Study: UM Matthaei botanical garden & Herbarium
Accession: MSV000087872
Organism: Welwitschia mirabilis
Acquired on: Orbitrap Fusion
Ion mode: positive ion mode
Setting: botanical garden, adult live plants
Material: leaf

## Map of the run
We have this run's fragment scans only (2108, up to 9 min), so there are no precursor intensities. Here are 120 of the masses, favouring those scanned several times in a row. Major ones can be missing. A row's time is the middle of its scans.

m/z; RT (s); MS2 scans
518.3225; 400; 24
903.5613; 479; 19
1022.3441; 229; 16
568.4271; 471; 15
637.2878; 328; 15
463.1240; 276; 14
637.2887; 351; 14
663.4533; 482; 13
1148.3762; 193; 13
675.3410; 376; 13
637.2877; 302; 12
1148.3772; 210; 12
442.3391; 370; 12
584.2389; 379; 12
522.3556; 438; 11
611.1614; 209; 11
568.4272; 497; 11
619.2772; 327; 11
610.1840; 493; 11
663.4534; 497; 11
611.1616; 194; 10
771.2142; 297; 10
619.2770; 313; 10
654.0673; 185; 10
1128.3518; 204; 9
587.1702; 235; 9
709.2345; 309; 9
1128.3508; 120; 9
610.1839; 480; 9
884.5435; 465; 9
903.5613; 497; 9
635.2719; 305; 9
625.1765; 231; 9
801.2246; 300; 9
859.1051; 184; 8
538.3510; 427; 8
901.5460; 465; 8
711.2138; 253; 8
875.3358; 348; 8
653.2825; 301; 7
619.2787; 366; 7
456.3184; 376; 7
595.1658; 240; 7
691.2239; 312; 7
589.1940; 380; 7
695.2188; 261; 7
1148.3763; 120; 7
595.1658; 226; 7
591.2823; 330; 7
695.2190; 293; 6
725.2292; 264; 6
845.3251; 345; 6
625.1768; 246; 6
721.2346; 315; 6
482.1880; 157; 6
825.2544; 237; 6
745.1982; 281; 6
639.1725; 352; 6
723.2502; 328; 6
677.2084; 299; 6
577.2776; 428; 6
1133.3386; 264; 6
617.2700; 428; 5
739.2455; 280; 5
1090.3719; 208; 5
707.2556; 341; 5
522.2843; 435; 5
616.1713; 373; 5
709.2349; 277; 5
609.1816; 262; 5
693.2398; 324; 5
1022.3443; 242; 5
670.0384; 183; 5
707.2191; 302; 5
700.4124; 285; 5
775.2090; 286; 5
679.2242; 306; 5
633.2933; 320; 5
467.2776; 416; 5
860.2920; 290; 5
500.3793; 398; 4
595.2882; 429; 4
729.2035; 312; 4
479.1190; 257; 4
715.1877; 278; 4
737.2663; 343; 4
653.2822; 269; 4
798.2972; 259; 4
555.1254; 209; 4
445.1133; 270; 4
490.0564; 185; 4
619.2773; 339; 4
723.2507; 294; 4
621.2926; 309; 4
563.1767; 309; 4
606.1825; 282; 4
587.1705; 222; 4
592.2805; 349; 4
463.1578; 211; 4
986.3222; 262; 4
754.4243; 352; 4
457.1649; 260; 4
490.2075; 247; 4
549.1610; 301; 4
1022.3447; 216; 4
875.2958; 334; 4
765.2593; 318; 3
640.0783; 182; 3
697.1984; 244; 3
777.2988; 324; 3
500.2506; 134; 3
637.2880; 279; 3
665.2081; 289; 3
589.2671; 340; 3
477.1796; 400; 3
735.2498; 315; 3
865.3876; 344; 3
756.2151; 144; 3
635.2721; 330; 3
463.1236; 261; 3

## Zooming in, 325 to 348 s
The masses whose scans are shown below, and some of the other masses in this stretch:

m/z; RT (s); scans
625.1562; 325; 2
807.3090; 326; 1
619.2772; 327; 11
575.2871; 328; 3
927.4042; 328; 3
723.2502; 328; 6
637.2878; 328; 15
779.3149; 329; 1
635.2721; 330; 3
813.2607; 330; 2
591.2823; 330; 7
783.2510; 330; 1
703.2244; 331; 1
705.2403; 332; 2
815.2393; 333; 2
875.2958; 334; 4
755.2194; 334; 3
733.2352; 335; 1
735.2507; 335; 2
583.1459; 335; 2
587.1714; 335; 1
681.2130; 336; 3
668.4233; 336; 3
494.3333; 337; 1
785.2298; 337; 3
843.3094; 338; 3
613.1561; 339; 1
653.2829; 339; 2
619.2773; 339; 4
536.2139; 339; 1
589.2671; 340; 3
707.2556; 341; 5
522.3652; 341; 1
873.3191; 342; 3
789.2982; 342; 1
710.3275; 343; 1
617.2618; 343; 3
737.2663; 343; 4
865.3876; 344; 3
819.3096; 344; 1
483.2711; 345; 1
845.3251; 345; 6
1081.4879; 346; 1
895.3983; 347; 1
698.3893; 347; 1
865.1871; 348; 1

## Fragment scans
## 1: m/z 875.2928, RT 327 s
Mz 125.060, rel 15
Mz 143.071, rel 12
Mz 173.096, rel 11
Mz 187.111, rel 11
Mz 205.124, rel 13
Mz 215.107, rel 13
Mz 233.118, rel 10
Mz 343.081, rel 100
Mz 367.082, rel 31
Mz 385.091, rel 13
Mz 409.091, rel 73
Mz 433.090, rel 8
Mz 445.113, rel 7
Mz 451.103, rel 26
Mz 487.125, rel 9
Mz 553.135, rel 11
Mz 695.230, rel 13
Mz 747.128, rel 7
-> Mass differences fit C6H12O6 to 695.230. Fragments with one fitting formula: 143.071 C7H11O3+, 125.060 C7H9O2+.

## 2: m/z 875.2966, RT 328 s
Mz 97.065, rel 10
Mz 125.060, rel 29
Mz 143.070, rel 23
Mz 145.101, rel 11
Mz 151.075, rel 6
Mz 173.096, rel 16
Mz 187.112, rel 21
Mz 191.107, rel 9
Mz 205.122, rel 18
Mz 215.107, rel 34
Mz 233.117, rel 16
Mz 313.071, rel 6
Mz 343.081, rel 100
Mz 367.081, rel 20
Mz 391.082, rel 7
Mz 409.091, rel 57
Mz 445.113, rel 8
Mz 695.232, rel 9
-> Fragments with one fitting formula: 145.101 C11H13+, 125.060 C7H9O2+, 97.065 C6H9O+.

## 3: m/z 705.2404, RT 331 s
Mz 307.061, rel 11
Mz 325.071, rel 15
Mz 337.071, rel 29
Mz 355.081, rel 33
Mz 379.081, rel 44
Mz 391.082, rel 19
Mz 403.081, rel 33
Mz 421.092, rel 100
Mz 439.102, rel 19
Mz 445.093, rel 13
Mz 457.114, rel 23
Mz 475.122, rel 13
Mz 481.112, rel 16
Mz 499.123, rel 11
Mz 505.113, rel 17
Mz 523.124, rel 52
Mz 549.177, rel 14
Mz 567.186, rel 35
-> C34H41O16+; most likely C34H40O16 as [M+H]+. No structure assigned. Class: Flavonoids.
Peak assignments: 567.186 = C30H31O11+ (C4H10O5 lost) | 499.123 = C25H23O11+ | 481.112 = C25H21O10+ | 475.122 = C23H23O11+ | 457.114 = C23H21O10+ | 439.102 = C23H19O9+ | 421.092 = C23H17O8+ | 391.082 = C22H15O7+ | 379.081 = C21H15O7+ | 355.081 = C19H15O7+ | 337.071 = C19H13O6+ | 325.071 = C18H13O6+ | 307.061 = C18H11O5+

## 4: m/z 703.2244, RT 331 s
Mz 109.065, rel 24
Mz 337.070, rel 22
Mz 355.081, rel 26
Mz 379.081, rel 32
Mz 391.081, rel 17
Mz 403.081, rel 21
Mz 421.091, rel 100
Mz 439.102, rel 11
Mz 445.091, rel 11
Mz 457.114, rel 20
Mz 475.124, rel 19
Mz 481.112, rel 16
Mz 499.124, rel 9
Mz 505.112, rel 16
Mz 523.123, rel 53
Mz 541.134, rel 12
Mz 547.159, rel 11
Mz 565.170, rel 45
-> Fragments with one fitting formula: 109.065 C7H9O+. Candidate ion formulas, none certain: C35H35N4O12+ 0.13.

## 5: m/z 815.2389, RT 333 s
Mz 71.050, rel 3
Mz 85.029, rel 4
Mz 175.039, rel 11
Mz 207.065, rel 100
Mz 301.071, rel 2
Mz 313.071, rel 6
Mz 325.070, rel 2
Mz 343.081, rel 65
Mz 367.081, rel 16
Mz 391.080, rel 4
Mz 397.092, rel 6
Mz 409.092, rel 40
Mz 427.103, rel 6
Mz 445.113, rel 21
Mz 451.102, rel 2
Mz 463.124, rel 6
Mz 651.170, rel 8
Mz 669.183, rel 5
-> C39H43O19+; most likely C39H42O19 as [M+H]+. No structure assigned. Class: Flavonoids.
Peak assignments: 669.183 = C33H33O15+ (C6H10O4 lost) | 651.170 = C33H31O14+ (C6H12O5 lost) | 463.124 = C22H23O11+ | 445.113 = C22H21O10+ | 427.103 = C22H19O9+ | 409.092 = C22H17O8+ | 397.092 = C21H17O8+ | 391.080 = C22H15O7+ | 367.081 = C20H15O7+ | 343.081 = C18H15O7+ | 313.071 = C17H13O6+ | 207.065 = C11H11O4+ | 175.039 = C10H7O3+

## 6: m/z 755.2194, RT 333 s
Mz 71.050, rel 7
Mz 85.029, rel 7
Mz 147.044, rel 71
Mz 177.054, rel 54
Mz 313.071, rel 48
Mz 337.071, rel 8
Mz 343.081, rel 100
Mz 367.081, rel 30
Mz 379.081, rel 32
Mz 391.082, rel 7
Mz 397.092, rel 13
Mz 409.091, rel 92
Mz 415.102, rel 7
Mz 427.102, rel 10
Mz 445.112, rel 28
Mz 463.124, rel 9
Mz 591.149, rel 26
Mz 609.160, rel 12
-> C37H39O17+; most likely C37H38O17 as [M+H]+. No structure assigned.
Peak assignments: 609.160 = C31H29O13+ (C6H10O4 lost) | 591.149 = C31H27O12+ (C6H12O5 lost) | 463.124 = C22H23O11+ | 445.112 = C22H21O10+ | 427.102 = C22H19O9+ | 415.102 = C21H19O9+ | 409.091 = C22H17O8+ | 397.092 = C21H17O8+ | 391.082 = C22H15O7+ | 379.081 = C21H15O7+ | 367.081 = C20H15O7+ | 343.081 = C18H15O7+ | 337.071 = C19H13O6+ | 313.071 = C17H13O6+ | 177.054 = C10H9O3+ | 147.044 = C9H7O2+ | 85.029 = C4H5O2+ | 71.050 = C4H7O+

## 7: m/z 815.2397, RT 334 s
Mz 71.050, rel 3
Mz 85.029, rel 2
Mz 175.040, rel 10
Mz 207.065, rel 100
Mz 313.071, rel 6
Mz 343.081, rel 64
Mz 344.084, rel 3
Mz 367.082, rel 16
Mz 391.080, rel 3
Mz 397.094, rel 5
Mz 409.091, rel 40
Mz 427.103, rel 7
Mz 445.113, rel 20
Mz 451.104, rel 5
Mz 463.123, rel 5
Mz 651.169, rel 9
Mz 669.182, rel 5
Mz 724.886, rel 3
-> C39H43O19+; most likely C39H42O19 as [M+H]+. No structure assigned.
Peak assignments: 669.182 = C33H33O15+ (C6H10O4 lost) | 651.169 = C33H31O14+ (C6H12O5 lost) | 463.123 = C22H23O11+ | 451.104 = C24H19O9+ | 445.113 = C22H21O10+ | 427.103 = C22H19O9+ | 409.091 = C22H17O8+ | 397.094 = C21H17O8+ | 367.082 = C20H15O7+ | 343.081 = C18H15O7+ | 313.071 = C17H13O6+ | 207.065 = C11H11O4+ | 175.040 = C10H7O3+

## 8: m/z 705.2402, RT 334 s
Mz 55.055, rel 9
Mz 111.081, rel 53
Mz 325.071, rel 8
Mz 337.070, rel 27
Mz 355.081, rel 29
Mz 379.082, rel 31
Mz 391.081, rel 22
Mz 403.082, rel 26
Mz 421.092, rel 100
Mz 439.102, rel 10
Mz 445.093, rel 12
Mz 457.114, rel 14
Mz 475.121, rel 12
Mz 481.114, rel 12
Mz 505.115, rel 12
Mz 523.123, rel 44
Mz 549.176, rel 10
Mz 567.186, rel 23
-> C34H41O16+; most likely C34H40O16 as [M+H]+. No structure assigned. Class: Flavonoids.
Peak assignments: 567.186 = C30H31O11+ (C4H10O5 lost) | 481.114 = C25H21O10+ | 457.114 = C23H21O10+ | 439.102 = C23H19O9+ | 421.092 = C23H17O8+ | 391.081 = C22H15O7+ | 379.082 = C21H15O7+ | 355.081 = C19H15O7+ | 337.070 = C19H13O6+ | 325.071 = C18H13O6+ | 111.081 = C7H11O+ | 55.055 = C4H7+

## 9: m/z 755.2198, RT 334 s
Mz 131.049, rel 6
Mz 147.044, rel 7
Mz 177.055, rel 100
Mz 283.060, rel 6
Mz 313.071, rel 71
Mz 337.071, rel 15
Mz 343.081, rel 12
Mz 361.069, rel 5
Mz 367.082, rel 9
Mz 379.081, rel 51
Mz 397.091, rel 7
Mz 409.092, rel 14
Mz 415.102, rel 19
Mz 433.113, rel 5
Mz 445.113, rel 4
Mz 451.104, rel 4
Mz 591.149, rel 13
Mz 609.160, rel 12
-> C37H39O17+; most likely C37H38O17 as [M+H]+. No structure assigned. Class: Flavonoids.
Peak assignments: 609.160 = C31H29O13+ (C6H10O4 lost) | 591.149 = C31H27O12+ (C6H12O5 lost) | 451.104 = C24H19O9+ | 445.113 = C22H21O10+ | 433.113 = C21H21O10+ | 415.102 = C21H19O9+ | 409.092 = C22H17O8+ | 397.091 = C21H17O8+ | 379.081 = C21H15O7+ | 367.082 = C20H15O7+ | 343.081 = C18H15O7+ | 337.071 = C19H13O6+ | 313.071 = C17H13O6+ | 283.060 = C16H11O5+ | 177.055 = C10H9O3+ | 147.044 = C9H7O2+ | 131.049 = C9H7O+
Chance of each structure for C37H38O17 [M+H]+: COc1cc(C=CC(=O)OCC2OC(c3c(O)cc4oc(-c5ccc(O)cc5)cc(=O)c4c3O)C(OC3OC(C)C(O)C(O)C3O)C(O)C2O)ccc1O (in silico): 0.09 | COc1cc(C=CC(=O)OCC2OC(c3c(O)cc(O)c4c(=O)cc(-c5ccc(O)cc5)oc34)C(OC3OC(C)C(O)C(O)C3O)C(O)C2O)ccc1O (in silico): 0.06 | none of these: 0.85

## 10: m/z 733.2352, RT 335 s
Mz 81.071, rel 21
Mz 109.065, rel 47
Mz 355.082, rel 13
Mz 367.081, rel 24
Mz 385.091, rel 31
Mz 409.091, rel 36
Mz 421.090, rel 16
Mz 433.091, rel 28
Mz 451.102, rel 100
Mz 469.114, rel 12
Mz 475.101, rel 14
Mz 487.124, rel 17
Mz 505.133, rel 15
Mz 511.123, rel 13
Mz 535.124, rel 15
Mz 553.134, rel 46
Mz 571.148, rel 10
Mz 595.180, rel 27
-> Fragments with one fitting formula: 109.065 C7H9O+, 81.071 C6H9+.

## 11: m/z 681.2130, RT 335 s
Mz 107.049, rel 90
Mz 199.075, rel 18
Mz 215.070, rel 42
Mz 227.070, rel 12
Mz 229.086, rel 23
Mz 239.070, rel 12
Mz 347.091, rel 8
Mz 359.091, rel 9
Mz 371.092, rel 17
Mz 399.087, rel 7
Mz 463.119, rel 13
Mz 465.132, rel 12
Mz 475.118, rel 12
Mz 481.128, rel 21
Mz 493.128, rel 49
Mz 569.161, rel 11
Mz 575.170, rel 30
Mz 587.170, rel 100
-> [M+H]+ of C42H32O9; a weak lead is Carasiphenol C, Oc1ccc(C2Oc3cc(O)c4c(c3C2c2cc(O)cc(O)c2)C2C(c3ccc(O)cc3)c3c(O)cc(O)cc3C2C4c2ccc(O)cc2)cc1 or something close to it.
Peak assignments: 587.170 = C36H27O8+ (C6H6O lost) | 575.170 = C35H27O8+ (C7H6O lost) | 569.161 = C36H25O7+ (C6H8O2 lost) | 493.128 = C30H21O7+ (C12H12O2 lost) | 481.128 = C29H21O7+ | 475.118 = C30H19O6+ | 465.132 = C29H21O6+ | 463.119 = C29H19O6+ | 399.087 = C24H15O6+ | 371.092 = C23H15O5+ | 359.091 = C22H15O5+ | 347.091 = C21H15O5+ | 239.070 = C15H11O3+ | 229.086 = C14H13O3+ | 227.070 = C14H11O3+ | 215.070 = C13H11O3+ | 199.075 = C13H11O2+ | 107.049 = C7H7O+

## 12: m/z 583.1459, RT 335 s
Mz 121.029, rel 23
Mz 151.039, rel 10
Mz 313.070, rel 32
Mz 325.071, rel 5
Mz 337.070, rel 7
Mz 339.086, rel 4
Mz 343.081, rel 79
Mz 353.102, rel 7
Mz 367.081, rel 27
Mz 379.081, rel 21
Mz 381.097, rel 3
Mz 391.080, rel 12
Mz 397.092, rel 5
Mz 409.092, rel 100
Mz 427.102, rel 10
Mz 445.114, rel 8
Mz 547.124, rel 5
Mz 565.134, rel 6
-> C29H27O13+; most likely C29H26O13 as [M+H]+. No structure assigned. Class: Flavonoids.
Peak assignments: 565.134 = C29H25O12+ (H2O lost) | 547.124 = C29H23O11+ (2 H2O lost) | 445.114 = C22H21O10+ (C7H6O3 lost) | 427.102 = C22H19O9+ (C7H8O4 lost) | 409.092 = C22H17O8+ (C7H10O5 lost) | 397.092 = C21H17O8+ (C8H10O5 lost) | 391.080 = C22H15O7+ (C7H12O6 lost) | 379.081 = C21H15O7+ | 367.081 = C20H15O7+ | 353.102 = C20H17O6+ | 343.081 = C18H15O7+ | 337.070 = C19H13O6+ | 325.071 = C18H13O6+ | 313.070 = C17H13O6+ | 151.039 = C8H7O3+ | 121.029 = C7H5O2+

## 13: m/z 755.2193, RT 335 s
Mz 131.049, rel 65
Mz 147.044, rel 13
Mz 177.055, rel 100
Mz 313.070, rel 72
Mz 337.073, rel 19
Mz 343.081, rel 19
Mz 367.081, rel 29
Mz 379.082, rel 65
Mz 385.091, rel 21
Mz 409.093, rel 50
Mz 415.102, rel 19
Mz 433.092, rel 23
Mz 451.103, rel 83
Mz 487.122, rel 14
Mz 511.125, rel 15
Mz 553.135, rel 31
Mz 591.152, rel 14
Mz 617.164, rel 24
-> Tentative composition C37H39O17+.
Peak assignments: 617.164 = C33H29O12+ (C4H10O5 lost) | 591.152 = C31H27O12+ (C6H12O5 lost) | 553.135 = C28H25O12+ | 511.125 = C26H23O11+ | 487.122 = C24H23O11+ | 451.103 = C24H19O9+ | 433.092 = C24H17O8+ | 415.102 = C21H19O9+ | 409.093 = C22H17O8+ | 385.091 = C20H17O8+ | 379.082 = C21H15O7+ | 367.081 = C20H15O7+ | 343.081 = C18H15O7+ | 313.070 = C17H13O6+ | 177.055 = C10H9O3+ | 147.044 = C9H7O2+ | 131.049 = C9H7O+

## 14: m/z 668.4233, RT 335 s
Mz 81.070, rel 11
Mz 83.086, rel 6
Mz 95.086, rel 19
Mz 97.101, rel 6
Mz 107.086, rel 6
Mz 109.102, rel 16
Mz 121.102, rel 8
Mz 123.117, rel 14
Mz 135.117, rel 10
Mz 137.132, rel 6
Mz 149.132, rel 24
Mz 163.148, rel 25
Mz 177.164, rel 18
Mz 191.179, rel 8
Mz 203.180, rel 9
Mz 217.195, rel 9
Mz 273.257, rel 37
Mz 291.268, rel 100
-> C32H62NO13+; most likely C32H58O13 as [M+NH4]+. No structure assigned.
Peak assignments: 291.268 = C20H35O+ | 273.257 = C20H33+ | 217.195 = C16H25+ | 203.180 = C15H23+ | 191.179 = C14H23+ | 177.164 = C13H21+ | 163.148 = C12H19+ | 149.132 = C11H17+ | 137.132 = C10H17+ | 135.117 = C10H15+ | 123.117 = C9H15+ | 121.102 = C9H13+ | 109.102 = C8H13+ | 107.086 = C8H11+ | 97.101 = C7H13+ | 95.086 = C7H11+ | 83.086 = C6H11+ | 81.070 = C6H9+

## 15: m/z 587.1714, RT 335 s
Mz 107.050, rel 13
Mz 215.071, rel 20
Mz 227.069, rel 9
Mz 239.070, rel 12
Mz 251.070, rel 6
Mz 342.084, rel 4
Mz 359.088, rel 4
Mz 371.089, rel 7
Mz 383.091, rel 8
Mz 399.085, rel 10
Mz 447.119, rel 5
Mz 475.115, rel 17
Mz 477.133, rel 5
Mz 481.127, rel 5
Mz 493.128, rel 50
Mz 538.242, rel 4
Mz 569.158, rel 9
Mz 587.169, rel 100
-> C36H27O8+; most likely C36H26O8 as [M+H]+. No structure assigned.
Peak assignments: 587.169 = C36H27O8+ precursor | 569.158 = C36H25O7+ (H2O lost) | 493.128 = C30H21O7+ (C6H6O lost) | 481.127 = C29H21O7+ (C7H6O lost) | 477.133 = C30H21O6+ (C6H6O2 lost) | 399.085 = C24H15O6+ (C12H12O2 lost) | 383.091 = C24H15O5+ | 251.070 = C16H11O3+ | 239.070 = C15H11O3+ | 227.069 = C14H11O3+ | 215.071 = C13H11O3+ | 107.050 = C7H7O+
Chance of each structure for C36H26O8 [M+H]+: Oc1ccc(-c2oc3cc(O)c4c5c3c2-c2cc(O)cc(O)c2C(c2ccc(O)cc2)C5CC4c2cc(O)cc(O)c2)cc1 (in silico): 0.14 | none of these: 0.86

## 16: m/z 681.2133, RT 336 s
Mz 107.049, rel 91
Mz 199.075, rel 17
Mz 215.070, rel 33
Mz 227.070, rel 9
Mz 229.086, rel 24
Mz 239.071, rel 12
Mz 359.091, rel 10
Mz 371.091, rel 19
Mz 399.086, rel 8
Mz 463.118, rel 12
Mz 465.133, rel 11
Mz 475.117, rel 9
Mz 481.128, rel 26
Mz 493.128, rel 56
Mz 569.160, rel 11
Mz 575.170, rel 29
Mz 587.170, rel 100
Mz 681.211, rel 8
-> [M+H]+ of C42H32O9; a weak lead is Carasiphenol C, Oc1ccc(C2Oc3cc(O)c4c(c3C2c2cc(O)cc(O)c2)C2C(c3ccc(O)cc3)c3c(O)cc(O)cc3C2C4c2ccc(O)cc2)cc1 or something close to it.
Peak assignments: 681.211 = C42H33O9+ precursor | 587.170 = C36H27O8+ (C6H6O lost) | 575.170 = C35H27O8+ (C7H6O lost) | 569.160 = C36H25O7+ (C6H8O2 lost) | 493.128 = C30H21O7+ (C12H12O2 lost) | 481.128 = C29H21O7+ | 475.117 = C30H19O6+ | 465.133 = C29H21O6+ | 463.118 = C29H19O6+ | 399.086 = C24H15O6+ | 371.091 = C23H15O5+ | 359.091 = C22H15O5+ | 239.071 = C15H11O3+ | 229.086 = C14H13O3+ | 227.070 = C14H11O3+ | 215.070 = C13H11O3+ | 199.075 = C13H11O2+ | 107.049 = C7H7O+

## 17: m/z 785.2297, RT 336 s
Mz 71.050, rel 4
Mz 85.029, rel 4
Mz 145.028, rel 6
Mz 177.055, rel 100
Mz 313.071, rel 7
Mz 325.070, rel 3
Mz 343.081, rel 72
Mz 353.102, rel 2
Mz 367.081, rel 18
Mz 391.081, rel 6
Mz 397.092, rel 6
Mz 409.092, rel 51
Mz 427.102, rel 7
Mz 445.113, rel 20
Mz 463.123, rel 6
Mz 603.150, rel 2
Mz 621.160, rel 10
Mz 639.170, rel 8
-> C38H41O18+; most likely C38H40O18 as [M+H]+. No structure assigned.
Peak assignments: 639.170 = C32H31O14+ (C6H10O4 lost) | 621.160 = C32H29O13+ (C6H12O5 lost) | 463.123 = C22H23O11+ | 445.113 = C22H21O10+ | 427.102 = C22H19O9+ | 409.092 = C22H17O8+ | 397.092 = C21H17O8+ | 391.081 = C22H15O7+ | 367.081 = C20H15O7+ | 343.081 = C18H15O7+ | 313.071 = C17H13O6+ | 177.055 = C10H9O3+ | 145.028 = C9H5O2+

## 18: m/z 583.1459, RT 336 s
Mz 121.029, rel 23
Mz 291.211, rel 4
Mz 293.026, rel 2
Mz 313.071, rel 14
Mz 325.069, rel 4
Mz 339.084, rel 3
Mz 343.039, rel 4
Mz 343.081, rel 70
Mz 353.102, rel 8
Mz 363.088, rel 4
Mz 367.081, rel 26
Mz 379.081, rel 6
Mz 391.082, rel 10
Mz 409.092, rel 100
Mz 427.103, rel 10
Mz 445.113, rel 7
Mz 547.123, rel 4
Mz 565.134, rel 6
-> C29H27O13+; most likely C29H26O13 as [M+H]+. No structure assigned. Class: Flavonoids.
Peak assignments: 565.134 = C29H25O12+ (H2O lost) | 547.123 = C29H23O11+ (2 H2O lost) | 445.113 = C22H21O10+ (C7H6O3 lost) | 427.103 = C22H19O9+ (C7H8O4 lost) | 409.092 = C22H17O8+ (C7H10O5 lost) | 391.082 = C22H15O7+ (C7H12O6 lost) | 379.081 = C21H15O7+ | 367.081 = C20H15O7+ | 353.102 = C20H17O6+ | 343.081 = C18H15O7+ | 313.071 = C17H13O6+ | 121.029 = C7H5O2+

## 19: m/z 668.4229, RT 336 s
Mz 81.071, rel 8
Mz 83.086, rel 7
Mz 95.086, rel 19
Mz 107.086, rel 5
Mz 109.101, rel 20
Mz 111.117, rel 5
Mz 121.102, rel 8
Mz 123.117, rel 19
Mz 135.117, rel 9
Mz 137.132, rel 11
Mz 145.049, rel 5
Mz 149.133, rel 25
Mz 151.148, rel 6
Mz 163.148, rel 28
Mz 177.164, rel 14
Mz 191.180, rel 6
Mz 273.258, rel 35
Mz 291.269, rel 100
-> C32H62NO13+; most likely C32H58O13 as [M+NH4]+. No structure assigned. Class: Prenol lipids.
Peak assignments: 291.269 = C20H35O+ | 273.258 = C20H33+ | 191.180 = C14H23+ | 177.164 = C13H21+ | 163.148 = C12H19+ | 151.148 = C11H19+ | 149.133 = C11H17+ | 145.049 = C6H9O4+ | 137.132 = C10H17+ | 135.117 = C10H15+ | 123.117 = C9H15+ | 121.102 = C9H13+ | 111.117 = C8H15+ | 109.101 = C8H13+ | 107.086 = C8H11+ | 95.086 = C7H11+ | 83.086 = C6H11+ | 81.071 = C6H9+

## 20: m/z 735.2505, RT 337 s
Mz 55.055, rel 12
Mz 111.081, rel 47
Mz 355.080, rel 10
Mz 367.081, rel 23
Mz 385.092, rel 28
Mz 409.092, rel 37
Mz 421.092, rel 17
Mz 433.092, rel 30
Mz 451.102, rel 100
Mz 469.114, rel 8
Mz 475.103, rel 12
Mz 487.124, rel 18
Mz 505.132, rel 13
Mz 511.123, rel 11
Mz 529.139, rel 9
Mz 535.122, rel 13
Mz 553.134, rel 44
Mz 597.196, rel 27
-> Fragments with one fitting formula: 111.081 C7H11O+, 55.055 C4H7+.

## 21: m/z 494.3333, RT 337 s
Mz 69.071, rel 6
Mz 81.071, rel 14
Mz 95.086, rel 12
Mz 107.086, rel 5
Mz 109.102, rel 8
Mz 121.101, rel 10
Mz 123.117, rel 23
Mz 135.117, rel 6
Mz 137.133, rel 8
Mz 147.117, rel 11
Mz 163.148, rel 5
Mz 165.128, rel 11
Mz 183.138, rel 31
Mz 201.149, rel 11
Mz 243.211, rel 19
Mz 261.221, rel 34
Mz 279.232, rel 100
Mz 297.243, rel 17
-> Tentative composition C24H48NO9+. A better scan would help confirm this.
Peak assignments: 297.243 = C18H33O3+ (C6H15NO6 lost) | 261.221 = C18H29O+ | 243.211 = C18H27+ | 201.149 = C11H21O3+ | 183.138 = C11H19O2+ | 165.128 = C11H17O+ | 163.148 = C12H19+ | 147.117 = C11H15+ | 137.133 = C10H17+ | 135.117 = C10H15+ | 123.117 = C9H15+ | 121.101 = C9H13+ | 109.102 = C8H13+ | 107.086 = C8H11+ | 95.086 = C7H11+ | 81.071 = C6H9+ | 69.071 = C5H9+

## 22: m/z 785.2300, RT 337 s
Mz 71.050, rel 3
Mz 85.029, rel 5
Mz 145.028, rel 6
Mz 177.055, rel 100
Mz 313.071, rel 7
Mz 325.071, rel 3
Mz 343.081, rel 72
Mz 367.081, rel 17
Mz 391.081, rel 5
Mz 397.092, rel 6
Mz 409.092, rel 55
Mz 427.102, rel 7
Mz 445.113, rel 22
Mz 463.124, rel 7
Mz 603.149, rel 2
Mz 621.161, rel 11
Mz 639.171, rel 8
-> C38H41O18+; most likely C38H40O18 as [M+H]+. No structure assigned.
Peak assignments: 639.171 = C32H31O14+ (C6H10O4 lost) | 621.161 = C32H29O13+ (C6H12O5 lost) | 463.124 = C22H23O11+ | 445.113 = C22H21O10+ | 427.102 = C22H19O9+ | 409.092 = C22H17O8+ | 397.092 = C21H17O8+ | 391.081 = C22H15O7+ | 367.081 = C20H15O7+ | 343.081 = C18H15O7+ | 313.071 = C17H13O6+ | 177.055 = C10H9O3+ | 145.028 = C9H5O2+ | 85.029 = C4H5O2+

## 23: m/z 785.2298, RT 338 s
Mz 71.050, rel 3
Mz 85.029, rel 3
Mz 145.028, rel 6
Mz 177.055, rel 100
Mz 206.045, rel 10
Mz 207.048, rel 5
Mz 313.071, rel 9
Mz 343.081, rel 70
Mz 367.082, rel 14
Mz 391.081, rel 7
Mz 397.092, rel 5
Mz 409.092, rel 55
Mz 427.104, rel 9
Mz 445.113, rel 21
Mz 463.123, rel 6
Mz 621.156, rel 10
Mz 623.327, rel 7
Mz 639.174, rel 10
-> C38H41O18+; most likely C38H40O18 as [M+H]+. No structure assigned.
Peak assignments: 639.174 = C32H31O14+ (C6H10O4 lost) | 463.123 = C22H23O11+ | 445.113 = C22H21O10+ | 427.104 = C22H19O9+ | 409.092 = C22H17O8+ | 397.092 = C21H17O8+ | 391.081 = C22H15O7+ | 367.082 = C20H15O7+ | 343.081 = C18H15O7+ | 313.071 = C17H13O6+ | 177.055 = C10H9O3+ | 145.028 = C9H5O2+

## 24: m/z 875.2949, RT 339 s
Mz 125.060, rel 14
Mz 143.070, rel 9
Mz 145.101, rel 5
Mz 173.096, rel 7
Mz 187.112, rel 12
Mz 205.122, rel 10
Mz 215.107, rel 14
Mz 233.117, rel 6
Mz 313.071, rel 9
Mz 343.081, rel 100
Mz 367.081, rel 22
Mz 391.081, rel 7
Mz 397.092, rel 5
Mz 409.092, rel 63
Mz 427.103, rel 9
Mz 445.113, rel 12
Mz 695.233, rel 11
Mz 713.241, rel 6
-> Mass differences fit C6H12O6 to 695.233. Fragments with one fitting formula: 145.101 C11H13+, 125.060 C7H9O2+.

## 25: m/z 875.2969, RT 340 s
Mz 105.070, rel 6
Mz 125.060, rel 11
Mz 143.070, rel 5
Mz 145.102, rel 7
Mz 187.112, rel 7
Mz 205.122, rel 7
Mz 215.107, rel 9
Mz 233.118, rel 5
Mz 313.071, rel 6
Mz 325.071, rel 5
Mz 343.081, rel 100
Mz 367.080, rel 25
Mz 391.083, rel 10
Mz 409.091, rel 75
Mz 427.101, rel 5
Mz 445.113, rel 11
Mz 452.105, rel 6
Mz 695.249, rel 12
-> Fragments with one fitting formula: 145.102 C11H13+, 143.070 C7H11O3+, 125.060 C7H9O2+, 105.070 C8H9+.

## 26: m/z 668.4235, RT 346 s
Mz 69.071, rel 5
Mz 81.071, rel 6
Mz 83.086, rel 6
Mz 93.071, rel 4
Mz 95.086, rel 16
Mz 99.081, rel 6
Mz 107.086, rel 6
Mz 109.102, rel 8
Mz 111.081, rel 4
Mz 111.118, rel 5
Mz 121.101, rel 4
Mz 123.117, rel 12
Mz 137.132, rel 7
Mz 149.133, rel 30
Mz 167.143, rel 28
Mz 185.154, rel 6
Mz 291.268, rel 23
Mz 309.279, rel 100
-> Candidate ion formulas, none certain: C32H62NO13+ 0.51. If right, neutral C32H58O13, [M+NH4]+. Assuming C32H62NO13+: peaks explained: 309.279 C20H37O2+, 291.268 C20H35O+, 185.154 C11H21O2+, 167.143 C11H19O+, 149.133 C11H17+, 137.132 C10H17+, 123.117 C9H15+, 111.118 C8H15+, 109.102 C8H13+, 107.086 C8H11+, 99.081 C6H11O+, 95.086 C7H11+, 93.071 C7H9+, 83.086 C6H11+, 81.071 C6H9+, 69.071 C5H9+.

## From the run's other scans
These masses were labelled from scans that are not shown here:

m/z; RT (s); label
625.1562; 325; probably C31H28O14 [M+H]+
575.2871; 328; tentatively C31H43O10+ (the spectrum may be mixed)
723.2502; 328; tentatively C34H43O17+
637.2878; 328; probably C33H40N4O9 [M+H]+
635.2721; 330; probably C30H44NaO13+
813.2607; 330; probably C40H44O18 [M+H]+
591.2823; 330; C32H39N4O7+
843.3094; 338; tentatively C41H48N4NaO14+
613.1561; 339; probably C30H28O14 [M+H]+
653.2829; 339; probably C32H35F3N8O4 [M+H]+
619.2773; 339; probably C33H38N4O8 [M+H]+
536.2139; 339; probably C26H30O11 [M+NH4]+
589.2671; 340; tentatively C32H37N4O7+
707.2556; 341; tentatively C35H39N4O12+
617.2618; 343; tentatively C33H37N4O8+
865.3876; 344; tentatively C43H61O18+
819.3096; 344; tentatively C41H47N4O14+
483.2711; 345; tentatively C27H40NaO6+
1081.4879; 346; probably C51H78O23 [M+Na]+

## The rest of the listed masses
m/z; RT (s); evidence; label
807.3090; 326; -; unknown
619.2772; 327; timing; probably [M+H-H2O]+ of the molecule that gives 637.2878 (C33H40N4O9)
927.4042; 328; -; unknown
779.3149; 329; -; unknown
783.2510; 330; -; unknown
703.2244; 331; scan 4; unknown
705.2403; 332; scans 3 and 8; probably C34H40O16 [M+H]+
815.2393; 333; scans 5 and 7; probably C39H42O19 [M+H]+
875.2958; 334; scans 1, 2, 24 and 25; unknown
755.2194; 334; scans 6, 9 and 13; probably C37H38O17 [M+H]+
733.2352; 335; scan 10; unknown
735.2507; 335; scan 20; unknown
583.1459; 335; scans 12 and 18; probably C29H26O13 [M+H]+
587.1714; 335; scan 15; probably C36H26O8 [M+H]+
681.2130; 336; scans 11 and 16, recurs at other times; tentatively Carasiphenol C or an isomer, C42H32O9 [M+H]+ (perhaps background, or a peak's tail)
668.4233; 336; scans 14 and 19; probably C32H58O13 [M+NH4]+
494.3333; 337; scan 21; tentatively C24H48NO9+
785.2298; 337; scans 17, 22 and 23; probably C38H40O18 [M+H]+
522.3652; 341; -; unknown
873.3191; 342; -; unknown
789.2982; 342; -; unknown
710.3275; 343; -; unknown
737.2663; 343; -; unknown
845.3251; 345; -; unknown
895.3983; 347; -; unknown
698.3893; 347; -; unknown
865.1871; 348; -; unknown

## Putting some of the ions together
- At 328 s, 2 masses probably come from one molecule, C33H40N4O9: 637.2878 [M+H]+ and 619.2772 [M+H-H2O]+.